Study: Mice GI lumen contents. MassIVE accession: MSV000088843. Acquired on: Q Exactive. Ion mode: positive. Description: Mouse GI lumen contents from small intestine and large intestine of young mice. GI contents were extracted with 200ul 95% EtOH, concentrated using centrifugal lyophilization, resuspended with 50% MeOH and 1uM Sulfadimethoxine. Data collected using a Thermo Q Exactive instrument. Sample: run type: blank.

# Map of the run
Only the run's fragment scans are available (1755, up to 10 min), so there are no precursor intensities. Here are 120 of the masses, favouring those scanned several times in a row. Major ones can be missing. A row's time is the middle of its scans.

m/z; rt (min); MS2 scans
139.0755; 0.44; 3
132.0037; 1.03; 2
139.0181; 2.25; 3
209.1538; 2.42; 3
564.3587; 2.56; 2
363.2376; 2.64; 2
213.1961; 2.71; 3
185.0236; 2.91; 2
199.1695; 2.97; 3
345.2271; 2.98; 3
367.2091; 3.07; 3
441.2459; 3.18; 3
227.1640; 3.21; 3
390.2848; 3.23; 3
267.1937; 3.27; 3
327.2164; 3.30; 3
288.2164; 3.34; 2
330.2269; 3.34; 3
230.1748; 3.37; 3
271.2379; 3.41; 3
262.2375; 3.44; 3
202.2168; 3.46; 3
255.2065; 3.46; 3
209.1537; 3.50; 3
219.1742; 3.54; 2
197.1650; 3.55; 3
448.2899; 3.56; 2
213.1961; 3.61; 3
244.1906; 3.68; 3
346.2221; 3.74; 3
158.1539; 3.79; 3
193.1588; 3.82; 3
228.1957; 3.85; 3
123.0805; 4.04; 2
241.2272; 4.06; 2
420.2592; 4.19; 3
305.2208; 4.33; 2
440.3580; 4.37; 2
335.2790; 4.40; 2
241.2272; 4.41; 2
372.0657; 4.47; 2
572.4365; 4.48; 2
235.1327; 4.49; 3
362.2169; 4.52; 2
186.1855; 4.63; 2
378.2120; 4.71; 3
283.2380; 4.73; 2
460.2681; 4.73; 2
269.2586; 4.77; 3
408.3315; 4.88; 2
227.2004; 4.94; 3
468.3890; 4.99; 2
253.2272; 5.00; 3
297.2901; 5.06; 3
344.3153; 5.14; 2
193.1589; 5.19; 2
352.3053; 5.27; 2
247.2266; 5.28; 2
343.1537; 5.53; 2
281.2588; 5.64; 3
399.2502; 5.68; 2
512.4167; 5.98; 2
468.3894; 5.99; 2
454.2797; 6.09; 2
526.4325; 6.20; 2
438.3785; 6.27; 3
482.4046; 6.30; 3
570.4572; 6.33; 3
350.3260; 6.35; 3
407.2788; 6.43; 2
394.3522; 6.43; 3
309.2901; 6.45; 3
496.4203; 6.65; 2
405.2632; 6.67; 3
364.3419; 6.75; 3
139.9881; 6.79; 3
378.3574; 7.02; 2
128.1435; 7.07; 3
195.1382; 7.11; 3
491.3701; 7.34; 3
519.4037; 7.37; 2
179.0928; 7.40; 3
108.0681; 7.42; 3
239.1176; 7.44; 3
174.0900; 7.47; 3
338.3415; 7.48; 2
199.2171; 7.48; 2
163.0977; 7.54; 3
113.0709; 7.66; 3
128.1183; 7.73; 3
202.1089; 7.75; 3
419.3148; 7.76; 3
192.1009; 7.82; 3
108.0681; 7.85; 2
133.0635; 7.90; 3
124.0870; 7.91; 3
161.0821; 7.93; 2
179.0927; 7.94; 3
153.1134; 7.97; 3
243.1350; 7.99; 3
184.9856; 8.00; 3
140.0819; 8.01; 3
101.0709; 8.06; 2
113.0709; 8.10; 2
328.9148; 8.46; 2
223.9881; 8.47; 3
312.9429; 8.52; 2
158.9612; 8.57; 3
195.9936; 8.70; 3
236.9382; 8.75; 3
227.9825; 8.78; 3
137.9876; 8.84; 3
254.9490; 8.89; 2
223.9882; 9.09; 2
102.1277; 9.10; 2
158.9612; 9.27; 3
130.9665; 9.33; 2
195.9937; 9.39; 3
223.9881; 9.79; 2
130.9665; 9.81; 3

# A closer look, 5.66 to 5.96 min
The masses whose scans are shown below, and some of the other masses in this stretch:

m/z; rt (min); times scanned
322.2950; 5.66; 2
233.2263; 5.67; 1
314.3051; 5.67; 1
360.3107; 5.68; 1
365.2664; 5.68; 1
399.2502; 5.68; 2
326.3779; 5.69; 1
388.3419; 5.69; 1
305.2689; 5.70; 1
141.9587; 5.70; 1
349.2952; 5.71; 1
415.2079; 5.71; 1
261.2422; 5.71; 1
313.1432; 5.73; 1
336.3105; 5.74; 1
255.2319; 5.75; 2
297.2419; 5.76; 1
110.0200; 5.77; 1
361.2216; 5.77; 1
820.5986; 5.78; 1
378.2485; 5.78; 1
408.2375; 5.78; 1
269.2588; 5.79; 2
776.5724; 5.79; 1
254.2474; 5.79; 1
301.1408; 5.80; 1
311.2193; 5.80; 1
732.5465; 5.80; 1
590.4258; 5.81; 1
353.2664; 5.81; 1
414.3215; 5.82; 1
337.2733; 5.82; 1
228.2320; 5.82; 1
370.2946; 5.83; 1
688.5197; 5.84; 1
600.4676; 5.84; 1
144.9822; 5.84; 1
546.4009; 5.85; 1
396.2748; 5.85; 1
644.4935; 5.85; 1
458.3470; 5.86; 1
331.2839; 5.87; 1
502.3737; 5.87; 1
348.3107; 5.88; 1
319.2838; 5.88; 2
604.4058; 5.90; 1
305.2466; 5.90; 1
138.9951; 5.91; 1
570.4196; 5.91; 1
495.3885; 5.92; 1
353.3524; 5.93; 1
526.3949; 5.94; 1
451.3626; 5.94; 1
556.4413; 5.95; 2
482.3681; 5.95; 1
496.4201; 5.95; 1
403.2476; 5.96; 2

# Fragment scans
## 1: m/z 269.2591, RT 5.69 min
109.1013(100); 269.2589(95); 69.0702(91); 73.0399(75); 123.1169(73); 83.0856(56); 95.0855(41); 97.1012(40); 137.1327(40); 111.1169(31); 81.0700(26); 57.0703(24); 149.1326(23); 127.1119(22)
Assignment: Best ion formula, uncertain: C16H33N2O+. (p = 0.80).
Assigned peaks:
57.0703: C4H9+
69.0702: C5H9+
73.0399: C2H5N2O+
81.0700: C6H9+
83.0856: C6H11+
95.0855: C7H11+
97.1012: C7H13+
109.1013: C8H13+
111.1169: C8H15+
127.1119: C8H15O+
137.1327: C10H17+
269.2589: C16H33N2O+ (precursor)

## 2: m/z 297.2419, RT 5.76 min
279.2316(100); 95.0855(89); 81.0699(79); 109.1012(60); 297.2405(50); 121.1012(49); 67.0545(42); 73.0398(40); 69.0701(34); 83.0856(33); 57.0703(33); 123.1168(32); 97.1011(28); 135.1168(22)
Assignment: Ion formula C18H33O3+; adduct and structure open. (p = 1.00).
Assigned peaks:
57.0703: C4H9+
67.0545: C5H7+
69.0701: C5H9+
81.0699: C6H9+
83.0856: C6H11+
95.0855: C7H11+
97.1011: C7H13+
109.1012: C8H13+
135.1168: C10H15+
279.2316: C18H31O2+ (H2O lost)
297.2405: C18H33O3+ (precursor)

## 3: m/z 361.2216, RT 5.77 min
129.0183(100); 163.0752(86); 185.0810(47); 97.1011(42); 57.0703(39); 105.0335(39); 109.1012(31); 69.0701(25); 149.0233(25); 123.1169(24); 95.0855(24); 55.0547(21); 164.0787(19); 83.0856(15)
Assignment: Best ion formula, uncertain: C18H33O7+. (p = 0.69).
Assigned peaks:
55.0547: C4H7+
57.0703: C4H9+
69.0701: C5H9+
83.0856: C6H11+
95.0855: C7H11+
97.1011: C7H13+
105.0335: C7H5O+
109.1012: C8H13+
129.0183: C5H5O4+
149.0233: C8H5O3+
163.0752: C10H11O2+
185.0810: C9H13O4+
Candidates for C18H32O7 [M+H]+, with the chance of each:
0.10 Tributyl citrate, CCCCOC(=O)CC(O)(CC(=O)OCCCC)C(=O)OCCCC
0.90 other

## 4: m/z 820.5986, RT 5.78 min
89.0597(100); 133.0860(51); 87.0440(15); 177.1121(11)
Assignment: Tentatively CCCCCCCCCCCCOCCOCCOCCOCCOCCOCCOCCOCCOCCOCCOCCOCCOCCOCCO or a related isomer (C40H82O15, [M+NH4]+). (p = 0.54). Class: Organooxygen compounds.
Assigned peaks:
87.0440: C4H7O2+
89.0597: C4H9O2+
133.0860: C6H13O3+
177.1121: C8H17O4+

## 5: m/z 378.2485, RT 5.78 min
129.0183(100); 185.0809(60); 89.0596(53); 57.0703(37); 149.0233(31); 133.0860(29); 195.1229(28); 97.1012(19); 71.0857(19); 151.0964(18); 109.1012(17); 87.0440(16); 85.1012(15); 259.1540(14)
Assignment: Fragments with one fitting formula: 151.0964 C6H15O4+, 133.0860 C6H13O3+, 129.0183 C5H5O4+, 109.1012 C8H13+, 97.1012 C7H13+, 89.0596 C4H9O2+, 87.0440 C4H7O2+, 85.1012 C6H13+, 71.0857 C5H11+, 57.0703 C4H9+.

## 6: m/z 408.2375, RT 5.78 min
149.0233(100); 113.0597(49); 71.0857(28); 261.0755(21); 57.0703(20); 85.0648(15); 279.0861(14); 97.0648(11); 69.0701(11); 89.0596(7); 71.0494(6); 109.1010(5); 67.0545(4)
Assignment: Best ion formula, uncertain: C22H34NO6+. (p = 0.65).
Assigned peaks:
57.0703: C4H9+
67.0545: C5H7+
69.0701: C5H9+
71.0494: C4H7O+
71.0857: C5H11+
85.0648: C5H9O+
97.0648: C6H9O+
109.1010: C8H13+
113.0597: C6H9O2+
149.0233: C8H5O3+
279.0861: C14H15O6+

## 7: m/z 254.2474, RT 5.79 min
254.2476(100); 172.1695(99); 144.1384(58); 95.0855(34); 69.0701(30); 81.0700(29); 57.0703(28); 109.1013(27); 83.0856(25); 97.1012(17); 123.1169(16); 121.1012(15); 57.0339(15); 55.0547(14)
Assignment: Best ion formula, uncertain: C16H32NO+. (p = 0.77).
Assigned peaks:
55.0547: C4H7+
57.0339: C3H5O+
57.0703: C4H9+
69.0701: C5H9+
81.0700: C6H9+
83.0856: C6H11+
95.0855: C7H11+
97.1012: C7H13+
109.1013: C8H13+
144.1384: C8H18NO+
172.1695: C10H22NO+ (C6H10 lost)
254.2476: C16H32NO+ (precursor)

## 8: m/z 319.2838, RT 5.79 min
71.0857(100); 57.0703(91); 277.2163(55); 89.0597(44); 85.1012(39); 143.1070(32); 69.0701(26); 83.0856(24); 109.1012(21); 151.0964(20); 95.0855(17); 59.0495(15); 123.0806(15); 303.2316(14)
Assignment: C18H39O4+; most likely C18H38O4 as [M+H]+. No structure assigned. (p = 0.97).
Assigned peaks:
57.0703: C4H9+
59.0495: C3H7O+
69.0701: C5H9+
71.0857: C5H11+
83.0856: C6H11+
85.1012: C6H13+
95.0855: C7H11+
109.1012: C8H13+
123.0806: C8H11O+
143.1070: C8H15O2+
151.0964: C6H15O4+

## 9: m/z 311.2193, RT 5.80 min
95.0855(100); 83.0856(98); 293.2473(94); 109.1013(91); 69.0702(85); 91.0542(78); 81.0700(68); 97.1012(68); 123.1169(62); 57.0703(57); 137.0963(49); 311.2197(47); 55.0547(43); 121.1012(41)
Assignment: Fragments with one fitting formula: 109.1013 C8H13+, 97.1012 C7H13+, 95.0855 C7H11+, 91.0542 C7H7+, 83.0856 C6H11+, 81.0700 C6H9+, 69.0702 C5H9+, 57.0703 C4H9+, 55.0547 C4H7+.

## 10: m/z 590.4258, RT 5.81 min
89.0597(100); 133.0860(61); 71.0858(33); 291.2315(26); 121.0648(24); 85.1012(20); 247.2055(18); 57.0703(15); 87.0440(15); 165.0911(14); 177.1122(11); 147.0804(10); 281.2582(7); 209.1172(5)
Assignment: Tentatively CCCCCCCCCc1ccc(OCCOCCOCCOCCOCCOCCOCCOCCO)cc1 or a related isomer (C31H56O9, [M+NH4]+). (p = 0.53). Class: Phenol ethers.
Assigned peaks:
57.0703: C4H9+
71.0858: C5H11+
85.1012: C6H13+
87.0440: C4H7O2+
121.0648: C8H9O+
147.0804: C10H11O+
165.0911: C10H13O2+
209.1172: C12H17O3+
247.2055: C17H27O+
291.2315: C19H31O2+
Candidates for C31H56O9 [M+NH4]+, with the chance of each:
0.42 CCCCCCCCCc1ccc(OCCOCCOCCOCCOCCOCCOCCOCCO)cc1
0.07 CCCCCCC(C)(C)c1ccc(OCCOCCOCCOCCOCCOCCOCCOCCO)cc1
0.03 CCC(C)CCC(CC)c1ccc(OCCOCCOCCOCCOCCOCCOCCOCCO)cc1
0.48 other

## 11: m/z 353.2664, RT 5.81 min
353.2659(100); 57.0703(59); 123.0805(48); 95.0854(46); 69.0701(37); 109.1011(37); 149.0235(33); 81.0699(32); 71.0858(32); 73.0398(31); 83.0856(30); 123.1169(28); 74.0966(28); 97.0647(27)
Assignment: Ion formula C19H38NaO4+; adduct and structure open. (p = 0.92). Class: Fatty Acyls. This ion alone may not settle the call.
Assigned peaks:
57.0703: C4H9+
69.0701: C5H9+
71.0858: C5H11+
81.0699: C6H9+
83.0856: C6H11+
95.0854: C7H11+
97.0647: C6H9O+
109.1011: C8H13+
123.0805: C8H11O+
353.2659: C19H38NaO4+ (precursor)

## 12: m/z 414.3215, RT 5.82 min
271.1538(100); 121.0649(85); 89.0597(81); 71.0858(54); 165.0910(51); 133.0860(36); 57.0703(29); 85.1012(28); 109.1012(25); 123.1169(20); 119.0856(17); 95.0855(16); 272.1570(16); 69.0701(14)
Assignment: Tentatively nonoxynol 4, CCCCCCCCCc1ccc(OCCOCCOCCOCCO)cc1 or a related isomer (C23H40O5, [M+NH4]+). (p = 0.50).
Assigned peaks:
57.0703: C4H9+
69.0701: C5H9+
71.0858: C5H11+
85.1012: C6H13+
95.0855: C7H11+
109.1012: C8H13+
119.0856: C9H11+
121.0649: C8H9O+
165.0910: C10H13O2+
271.1538: C14H23O5+

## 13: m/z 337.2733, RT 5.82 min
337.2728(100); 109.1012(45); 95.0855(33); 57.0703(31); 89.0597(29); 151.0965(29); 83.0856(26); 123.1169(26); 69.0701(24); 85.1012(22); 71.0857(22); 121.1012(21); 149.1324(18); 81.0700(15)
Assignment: Ion formula C21H37O3+; adduct and structure open. (p = 0.99).
Assigned peaks:
57.0703: C4H9+
69.0701: C5H9+
71.0857: C5H11+
81.0700: C6H9+
83.0856: C6H11+
85.1012: C6H13+
95.0855: C7H11+
109.1012: C8H13+
149.1324: C11H17+
337.2728: C21H37O3+ (precursor)

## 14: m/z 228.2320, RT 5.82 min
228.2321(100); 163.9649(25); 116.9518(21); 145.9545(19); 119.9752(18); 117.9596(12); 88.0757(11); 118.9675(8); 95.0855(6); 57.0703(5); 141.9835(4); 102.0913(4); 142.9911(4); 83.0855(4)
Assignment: Ion formula C14H30NO+; adduct and structure open.

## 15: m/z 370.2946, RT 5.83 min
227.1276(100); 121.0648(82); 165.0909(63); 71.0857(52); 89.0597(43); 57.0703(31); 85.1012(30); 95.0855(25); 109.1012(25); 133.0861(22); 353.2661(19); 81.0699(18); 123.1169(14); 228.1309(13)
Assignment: C21H40NO4+; most likely C21H36O4 as [M+NH4]+. No structure assigned. (p = 0.91). Class: Phenol ethers.
Assigned peaks:
57.0703: C4H9+
71.0857: C5H11+
81.0699: C6H9+
85.1012: C6H13+
95.0855: C7H11+
109.1012: C8H13+
121.0648: C8H9O+
165.0909: C10H13O2+
227.1276: C12H19O4+

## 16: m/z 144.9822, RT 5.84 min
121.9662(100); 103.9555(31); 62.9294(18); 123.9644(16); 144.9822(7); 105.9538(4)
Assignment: Reads as inorganic or metal-containing ion. (p = 0.80)

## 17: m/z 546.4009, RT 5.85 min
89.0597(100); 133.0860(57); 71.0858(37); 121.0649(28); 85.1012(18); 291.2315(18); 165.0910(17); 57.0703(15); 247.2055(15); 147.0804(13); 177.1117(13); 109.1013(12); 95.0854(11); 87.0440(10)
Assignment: Tentatively CCCCCCCCCc1ccc(OCCOCCOCCOCCOCCOCCOCCO)cc1 (C29H52O8, [M+NH4]+). (p = 0.53). Class: Phenol ethers.
Assigned peaks:
57.0703: C4H9+
71.0858: C5H11+
85.1012: C6H13+
87.0440: C4H7O2+
95.0854: C7H11+
109.1013: C8H13+
121.0649: C8H9O+
147.0804: C10H11O+
165.0910: C10H13O2+
247.2055: C17H27O+
291.2315: C19H31O2+
Candidates for C29H52O8 [M+NH4]+, with the chance of each:
0.53 CCCCCCCCCc1ccc(OCCOCCOCCOCCOCCOCCOCCO)cc1
0.09 CCCCCCC(C)(C)c1ccc(OCCOCCOCCOCCOCCOCCOCCO)cc1
0.04 CCC(C)CCC(CC)c1ccc(OCCOCCOCCOCCOCCOCCOCCO)cc1
0.34 other

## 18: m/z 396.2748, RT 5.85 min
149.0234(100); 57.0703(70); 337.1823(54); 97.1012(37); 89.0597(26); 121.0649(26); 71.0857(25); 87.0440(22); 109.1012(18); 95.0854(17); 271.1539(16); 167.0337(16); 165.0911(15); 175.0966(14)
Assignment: Best ion formula, uncertain: C22H38NO5+. (p = 0.58).
Assigned peaks:
57.0703: C4H9+
71.0857: C5H11+
87.0440: C4H7O2+
95.0854: C7H11+
97.1012: C7H13+
109.1012: C8H13+
121.0649: C8H9O+
149.0234: C8H5O3+
165.0911: C10H13O2+
167.0337: C8H7O4+
175.0966: C8H15O4+
271.1539: C14H23O5+

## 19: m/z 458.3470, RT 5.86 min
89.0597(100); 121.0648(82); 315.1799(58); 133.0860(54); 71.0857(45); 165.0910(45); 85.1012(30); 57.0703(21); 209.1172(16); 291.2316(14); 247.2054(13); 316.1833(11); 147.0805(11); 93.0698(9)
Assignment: C25H48NO6+; most likely C25H44O6 as [M+NH4]+. No structure assigned. (p = 0.97). Class: Benzene and substituted derivatives.
Assigned peaks:
57.0703: C4H9+
71.0857: C5H11+
85.1012: C6H13+
93.0698: C7H9+
121.0648: C8H9O+
147.0805: C10H11O+
165.0910: C10H13O2+
209.1172: C12H17O3+
247.2054: C17H27O+
315.1799: C16H27O6+
Candidates for C25H44O6 [M+NH4]+, with the chance of each:
0.28 CCCCCCC(C)(C)c1ccc(OCCOCCOCCOCCOCCO)cc1
0.14 CCCCCCCCCc1ccc(OCCOCCOCCOCCOCCO)cc1
0.58 other

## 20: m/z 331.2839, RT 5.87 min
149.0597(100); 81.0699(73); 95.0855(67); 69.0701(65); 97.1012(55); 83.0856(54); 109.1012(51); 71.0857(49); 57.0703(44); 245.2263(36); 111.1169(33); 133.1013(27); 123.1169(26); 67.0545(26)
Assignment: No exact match. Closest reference: Methyl 12-hydroxyoctadecanoate, CCCCCCC(O)CCCCCCCCCCC(=O)OC ([M+H]+ 315.2894), shifted by +15.9949 (+O). So [M+H]+ of C19H38O4. The link is tentative.
Assigned peaks:
57.0703: C4H9+
67.0545: C5H7+
69.0701: C5H9+
71.0857: C5H11+
81.0699: C6H9+
83.0856: C6H11+
95.0855: C7H11+
97.1012: C7H13+
109.1012: C8H13+
111.1169: C8H15+

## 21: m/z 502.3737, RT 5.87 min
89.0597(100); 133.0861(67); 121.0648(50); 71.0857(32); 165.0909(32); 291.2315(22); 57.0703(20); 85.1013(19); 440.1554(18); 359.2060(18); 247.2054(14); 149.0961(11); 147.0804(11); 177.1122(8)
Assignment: Tentatively CCCCCCCCCc1ccc(OCCOCCOCCOCCOCCOCCO)cc1 or a related isomer (C27H48O7, [M+NH4]+). (p = 0.51).
Assigned peaks:
57.0703: C4H9+
71.0857: C5H11+
85.1013: C6H13+
121.0648: C8H9O+
147.0804: C10H11O+
149.0961: C10H13O+
165.0909: C10H13O2+
247.2054: C17H27O+
359.2060: C18H31O7+
Candidates for C27H48O7 [M+NH4]+, with the chance of each:
0.19 CCCCCCCCCc1ccc(OCCOCCOCCOCCOCCOCCO)cc1
0.06 CCCCCCC(C)(C)c1ccc(OCCOCCOCCOCCOCCOCCO)cc1
0.03 CCCCCCCCCc1ccccc1OCCOCCOCCOCCOCCOCCO
0.72 other

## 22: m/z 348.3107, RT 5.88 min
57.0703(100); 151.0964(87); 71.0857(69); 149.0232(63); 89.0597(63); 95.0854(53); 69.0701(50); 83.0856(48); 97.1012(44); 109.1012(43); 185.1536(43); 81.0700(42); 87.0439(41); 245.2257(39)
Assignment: Comes out with scan 20, and the two masses fit one molecule, C19H38O4, as [M+H]+ there and [M+NH4]+ here. That would make the ion C19H42NO4+.
Assigned peaks:
57.0703: C4H9+
69.0701: C5H9+
71.0857: C5H11+
81.0700: C6H9+
83.0856: C6H11+
87.0439: C4H7O2+
95.0854: C7H11+
97.1012: C7H13+
109.1012: C8H13+
151.0964: C6H15O4+
185.1536: C11H21O2+
245.2257: C18H29+

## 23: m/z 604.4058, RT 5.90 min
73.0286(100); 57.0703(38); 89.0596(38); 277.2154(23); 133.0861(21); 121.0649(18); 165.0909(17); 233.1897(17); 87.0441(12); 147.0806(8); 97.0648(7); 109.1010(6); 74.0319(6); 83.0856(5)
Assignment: C31H58NO10+; most likely C31H54O10 as [M+NH4]+. No structure assigned. (p = 0.75).
Assigned peaks:
57.0703: C4H9+
73.0286: C3H5O2+
83.0856: C6H11+
87.0441: C4H7O2+
89.0596: C4H9O2+
97.0648: C6H9O+
109.1010: C8H13+
121.0649: C8H9O+
133.0861: C6H13O3+
147.0806: C10H11O+
165.0909: C10H13O2+
233.1897: C16H25O+
277.2154: C18H29O2+
Candidates for C31H54O10 [M+NH4]+, with the chance of each:
0.17 CC(C)(C)CC(C)(C)c1ccc(OCCOCCOCCOCCOCCOCCOCCOCCOC=O)cc1 (in silico)
0.83 other

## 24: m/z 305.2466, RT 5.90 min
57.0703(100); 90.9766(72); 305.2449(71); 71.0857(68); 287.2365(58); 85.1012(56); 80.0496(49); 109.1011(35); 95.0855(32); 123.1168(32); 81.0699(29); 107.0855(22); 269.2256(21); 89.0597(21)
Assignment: C20H33O2+; most likely C20H32O2 as [M+H]+. No structure assigned. (p = 0.93).
Assigned peaks:
57.0703: C4H9+
71.0857: C5H11+
81.0699: C6H9+
85.1012: C6H13+
95.0855: C7H11+
107.0855: C8H11+
109.1011: C8H13+
269.2256: C20H29+ (2 H2O lost)
287.2365: C20H31O+ (H2O lost)
305.2449: C20H33O2+ (precursor)

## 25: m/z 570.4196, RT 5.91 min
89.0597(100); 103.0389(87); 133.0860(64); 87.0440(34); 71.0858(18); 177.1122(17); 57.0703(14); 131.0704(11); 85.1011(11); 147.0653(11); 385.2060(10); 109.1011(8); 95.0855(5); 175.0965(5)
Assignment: C28H60NO10+; most likely C28H56O10 as [M+NH4]+. No structure assigned. (p = 0.96). Class: Carboxylic acids and derivatives.
Assigned peaks:
57.0703: C4H9+
71.0858: C5H11+
85.1011: C6H13+
87.0440: C4H7O2+
89.0597: C4H9O2+
95.0855: C7H11+
103.0389: C4H7O3+
109.1011: C8H13+
131.0704: C6H11O3+
133.0860: C6H13O3+
147.0653: C6H11O4+
175.0965: C8H15O4+
177.1122: C8H17O4+
385.2060: C16H33O10+
Candidates for C28H56O10 [M+NH4]+, with the chance of each:
0.12 CCCCCCCCCCCCOC(=O)COCCOCCOCCOCCOCCOCCOCCO (in silico)
0.05 CCCCCCCCCCCCOCCOCCOCCOCCOCCOCCOCCOCC(=O)O
0.83 other

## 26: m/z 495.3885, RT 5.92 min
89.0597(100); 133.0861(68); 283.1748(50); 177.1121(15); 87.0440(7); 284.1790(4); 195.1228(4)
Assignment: C26H55O8+; most likely C26H54O8 as [M+H]+. No structure assigned. (p = 0.96). Class: Organooxygen compounds.
Assigned peaks:
87.0440: C4H7O2+
89.0597: C4H9O2+
133.0861: C6H13O3+
177.1121: C8H17O4+
195.1228: C8H19O5+
283.1748: C12H27O7+
Candidates for C26H54O8 [M+H]+, with the chance of each:
0.45 Dodecylheptaglycol, CCCCCCCCCCCCOCCOCCOCCOCCOCCOCCOCCO
0.04 CCCCCCCC(CCCC)OCCOCCOCCOCCOCCOCCOCCO
0.03 CCCCCCCCCCC(C)OCCOCCOCCOCCOCCOCCOCCO (in silico)
0.48 other

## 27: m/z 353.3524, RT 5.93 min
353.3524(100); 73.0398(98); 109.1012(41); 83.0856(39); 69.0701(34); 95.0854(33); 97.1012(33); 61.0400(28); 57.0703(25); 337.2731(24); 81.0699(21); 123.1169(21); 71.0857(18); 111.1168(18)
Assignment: Formula candidates: C22H45N2O+, score 0.61. If right, neutral C22H44N2O, [M+H]+. Under C22H45N2O+: peaks explained: 111.1168 C8H15+, 109.1012 C8H13+, 97.1012 C7H13+, 95.0854 C7H11+, 83.0856 C6H11+, 81.0699 C6H9+, 73.0398 C2H5N2O+, 71.0857 C5H11+, 69.0701 C5H9+, 57.0703 C4H9+. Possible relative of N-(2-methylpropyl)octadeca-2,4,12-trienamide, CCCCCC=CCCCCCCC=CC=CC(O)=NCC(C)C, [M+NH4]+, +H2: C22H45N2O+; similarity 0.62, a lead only.

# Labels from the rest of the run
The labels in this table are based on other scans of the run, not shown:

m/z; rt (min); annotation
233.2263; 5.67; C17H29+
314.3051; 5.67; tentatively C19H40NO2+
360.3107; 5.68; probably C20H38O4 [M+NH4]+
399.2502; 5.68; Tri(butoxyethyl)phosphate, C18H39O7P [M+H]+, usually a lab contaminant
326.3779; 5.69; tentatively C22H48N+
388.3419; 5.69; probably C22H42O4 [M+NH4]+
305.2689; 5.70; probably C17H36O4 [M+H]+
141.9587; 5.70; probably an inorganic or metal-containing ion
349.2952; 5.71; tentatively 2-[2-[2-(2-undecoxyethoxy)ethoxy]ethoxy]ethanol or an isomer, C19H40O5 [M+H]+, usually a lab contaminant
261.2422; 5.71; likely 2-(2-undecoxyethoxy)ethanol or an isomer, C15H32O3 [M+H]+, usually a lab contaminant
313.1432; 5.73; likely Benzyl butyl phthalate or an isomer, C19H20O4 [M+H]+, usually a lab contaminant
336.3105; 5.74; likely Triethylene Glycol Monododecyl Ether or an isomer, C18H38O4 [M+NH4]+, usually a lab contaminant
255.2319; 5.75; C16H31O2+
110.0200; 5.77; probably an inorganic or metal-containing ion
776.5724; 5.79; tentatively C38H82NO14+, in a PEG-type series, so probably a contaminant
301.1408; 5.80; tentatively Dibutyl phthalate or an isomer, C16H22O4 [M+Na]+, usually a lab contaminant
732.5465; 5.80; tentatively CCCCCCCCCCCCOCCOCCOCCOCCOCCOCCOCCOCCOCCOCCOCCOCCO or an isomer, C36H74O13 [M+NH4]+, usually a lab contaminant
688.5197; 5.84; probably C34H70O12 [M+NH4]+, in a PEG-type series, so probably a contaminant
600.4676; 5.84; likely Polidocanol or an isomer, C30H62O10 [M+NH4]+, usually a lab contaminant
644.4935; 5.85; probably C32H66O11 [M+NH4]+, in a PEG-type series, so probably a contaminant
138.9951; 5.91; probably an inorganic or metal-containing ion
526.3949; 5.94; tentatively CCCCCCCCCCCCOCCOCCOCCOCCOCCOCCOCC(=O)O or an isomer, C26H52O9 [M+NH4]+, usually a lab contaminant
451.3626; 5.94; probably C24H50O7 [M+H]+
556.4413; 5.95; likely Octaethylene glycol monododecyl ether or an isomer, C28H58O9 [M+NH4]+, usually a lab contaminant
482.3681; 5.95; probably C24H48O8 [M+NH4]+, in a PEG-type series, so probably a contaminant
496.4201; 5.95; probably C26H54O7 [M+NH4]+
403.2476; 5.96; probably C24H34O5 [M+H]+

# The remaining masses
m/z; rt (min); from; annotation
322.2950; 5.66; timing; probably [M+NH4]+ of the molecule that gives 305.2689 (C17H36O4)
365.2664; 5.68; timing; probably [M+Na]+ of the molecule that gives 360.3107 (C20H38O4)
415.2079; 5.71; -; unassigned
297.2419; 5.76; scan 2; C18H33O3+
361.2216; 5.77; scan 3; tentatively C18H33O7+
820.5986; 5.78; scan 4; tentatively CCCCCCCCCCCCOCCOCCOCCOCCOCCOCCOCCOCCOCCOCCOCCOCCOCCOCCO or an isomer, C40H82O15 [M+NH4]+, usually a lab contaminant
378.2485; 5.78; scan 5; unassigned
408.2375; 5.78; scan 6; tentatively C22H34NO6+
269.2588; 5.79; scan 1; tentatively C16H33N2O+
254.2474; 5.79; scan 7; tentatively C16H32NO+
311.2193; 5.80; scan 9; unassigned
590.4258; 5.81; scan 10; tentatively CCCCCCCCCc1ccc(OCCOCCOCCOCCOCCOCCOCCOCCO)cc1 or an isomer, C31H56O9 [M+NH4]+, usually a lab contaminant
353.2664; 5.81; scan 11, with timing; probably [M+Na]+ of the molecule that gives 331.2839 (C19H38O4)
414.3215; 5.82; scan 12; tentatively nonoxynol 4 or an isomer, C23H40O5 [M+NH4]+, usually a lab contaminant
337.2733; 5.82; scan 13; C21H37O3+
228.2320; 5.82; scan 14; probably C14H30NO+
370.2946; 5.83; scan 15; probably C21H36O4 [M+NH4]+, in a PEG-type series, so probably a contaminant
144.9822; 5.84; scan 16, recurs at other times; probably an inorganic or metal-containing ion (perhaps background, or a peak's tail)
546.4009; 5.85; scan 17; tentatively CCCCCCCCCc1ccc(OCCOCCOCCOCCOCCOCCOCCO)cc1, C29H52O8 [M+NH4]+, usually a lab contaminant
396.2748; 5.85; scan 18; tentatively C22H38NO5+
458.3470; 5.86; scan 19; probably C25H44O6 [M+NH4]+, in a PEG-type series, so probably a contaminant
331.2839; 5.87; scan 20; probably C19H38O4 [M+H]+
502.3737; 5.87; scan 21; tentatively CCCCCCCCCc1ccc(OCCOCCOCCOCCOCCOCCO)cc1 or an isomer, C27H48O7 [M+NH4]+, usually a lab contaminant
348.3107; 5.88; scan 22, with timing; probably [M+NH4]+ of the molecule that gives 331.2839 (C19H38O4)
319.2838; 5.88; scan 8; probably C18H38O4 [M+H]+
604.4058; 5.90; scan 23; probably C31H54O10 [M+NH4]+
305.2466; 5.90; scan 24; probably C20H32O2 [M+H]+
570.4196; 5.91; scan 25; probably C28H56O10 [M+NH4]+, in a PEG-type series, so probably a contaminant
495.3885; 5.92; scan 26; probably C26H54O8 [M+H]+
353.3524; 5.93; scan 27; unassigned

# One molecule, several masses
- At 5.68 min, 2 masses probably come from one molecule, C20H38O4: 360.3107 [M+NH4]+ and 365.2664 [M+Na]+.
- At 5.70 min, 2 masses probably come from one molecule, C17H36O4: 305.2689 [M+H]+ and 322.2950 [M+NH4]+.
- At 5.87 min, 3 masses probably come from one molecule, C19H38O4: 331.2839 [M+H]+, 353.2664 [M+Na]+ and 348.3107 [M+NH4]+.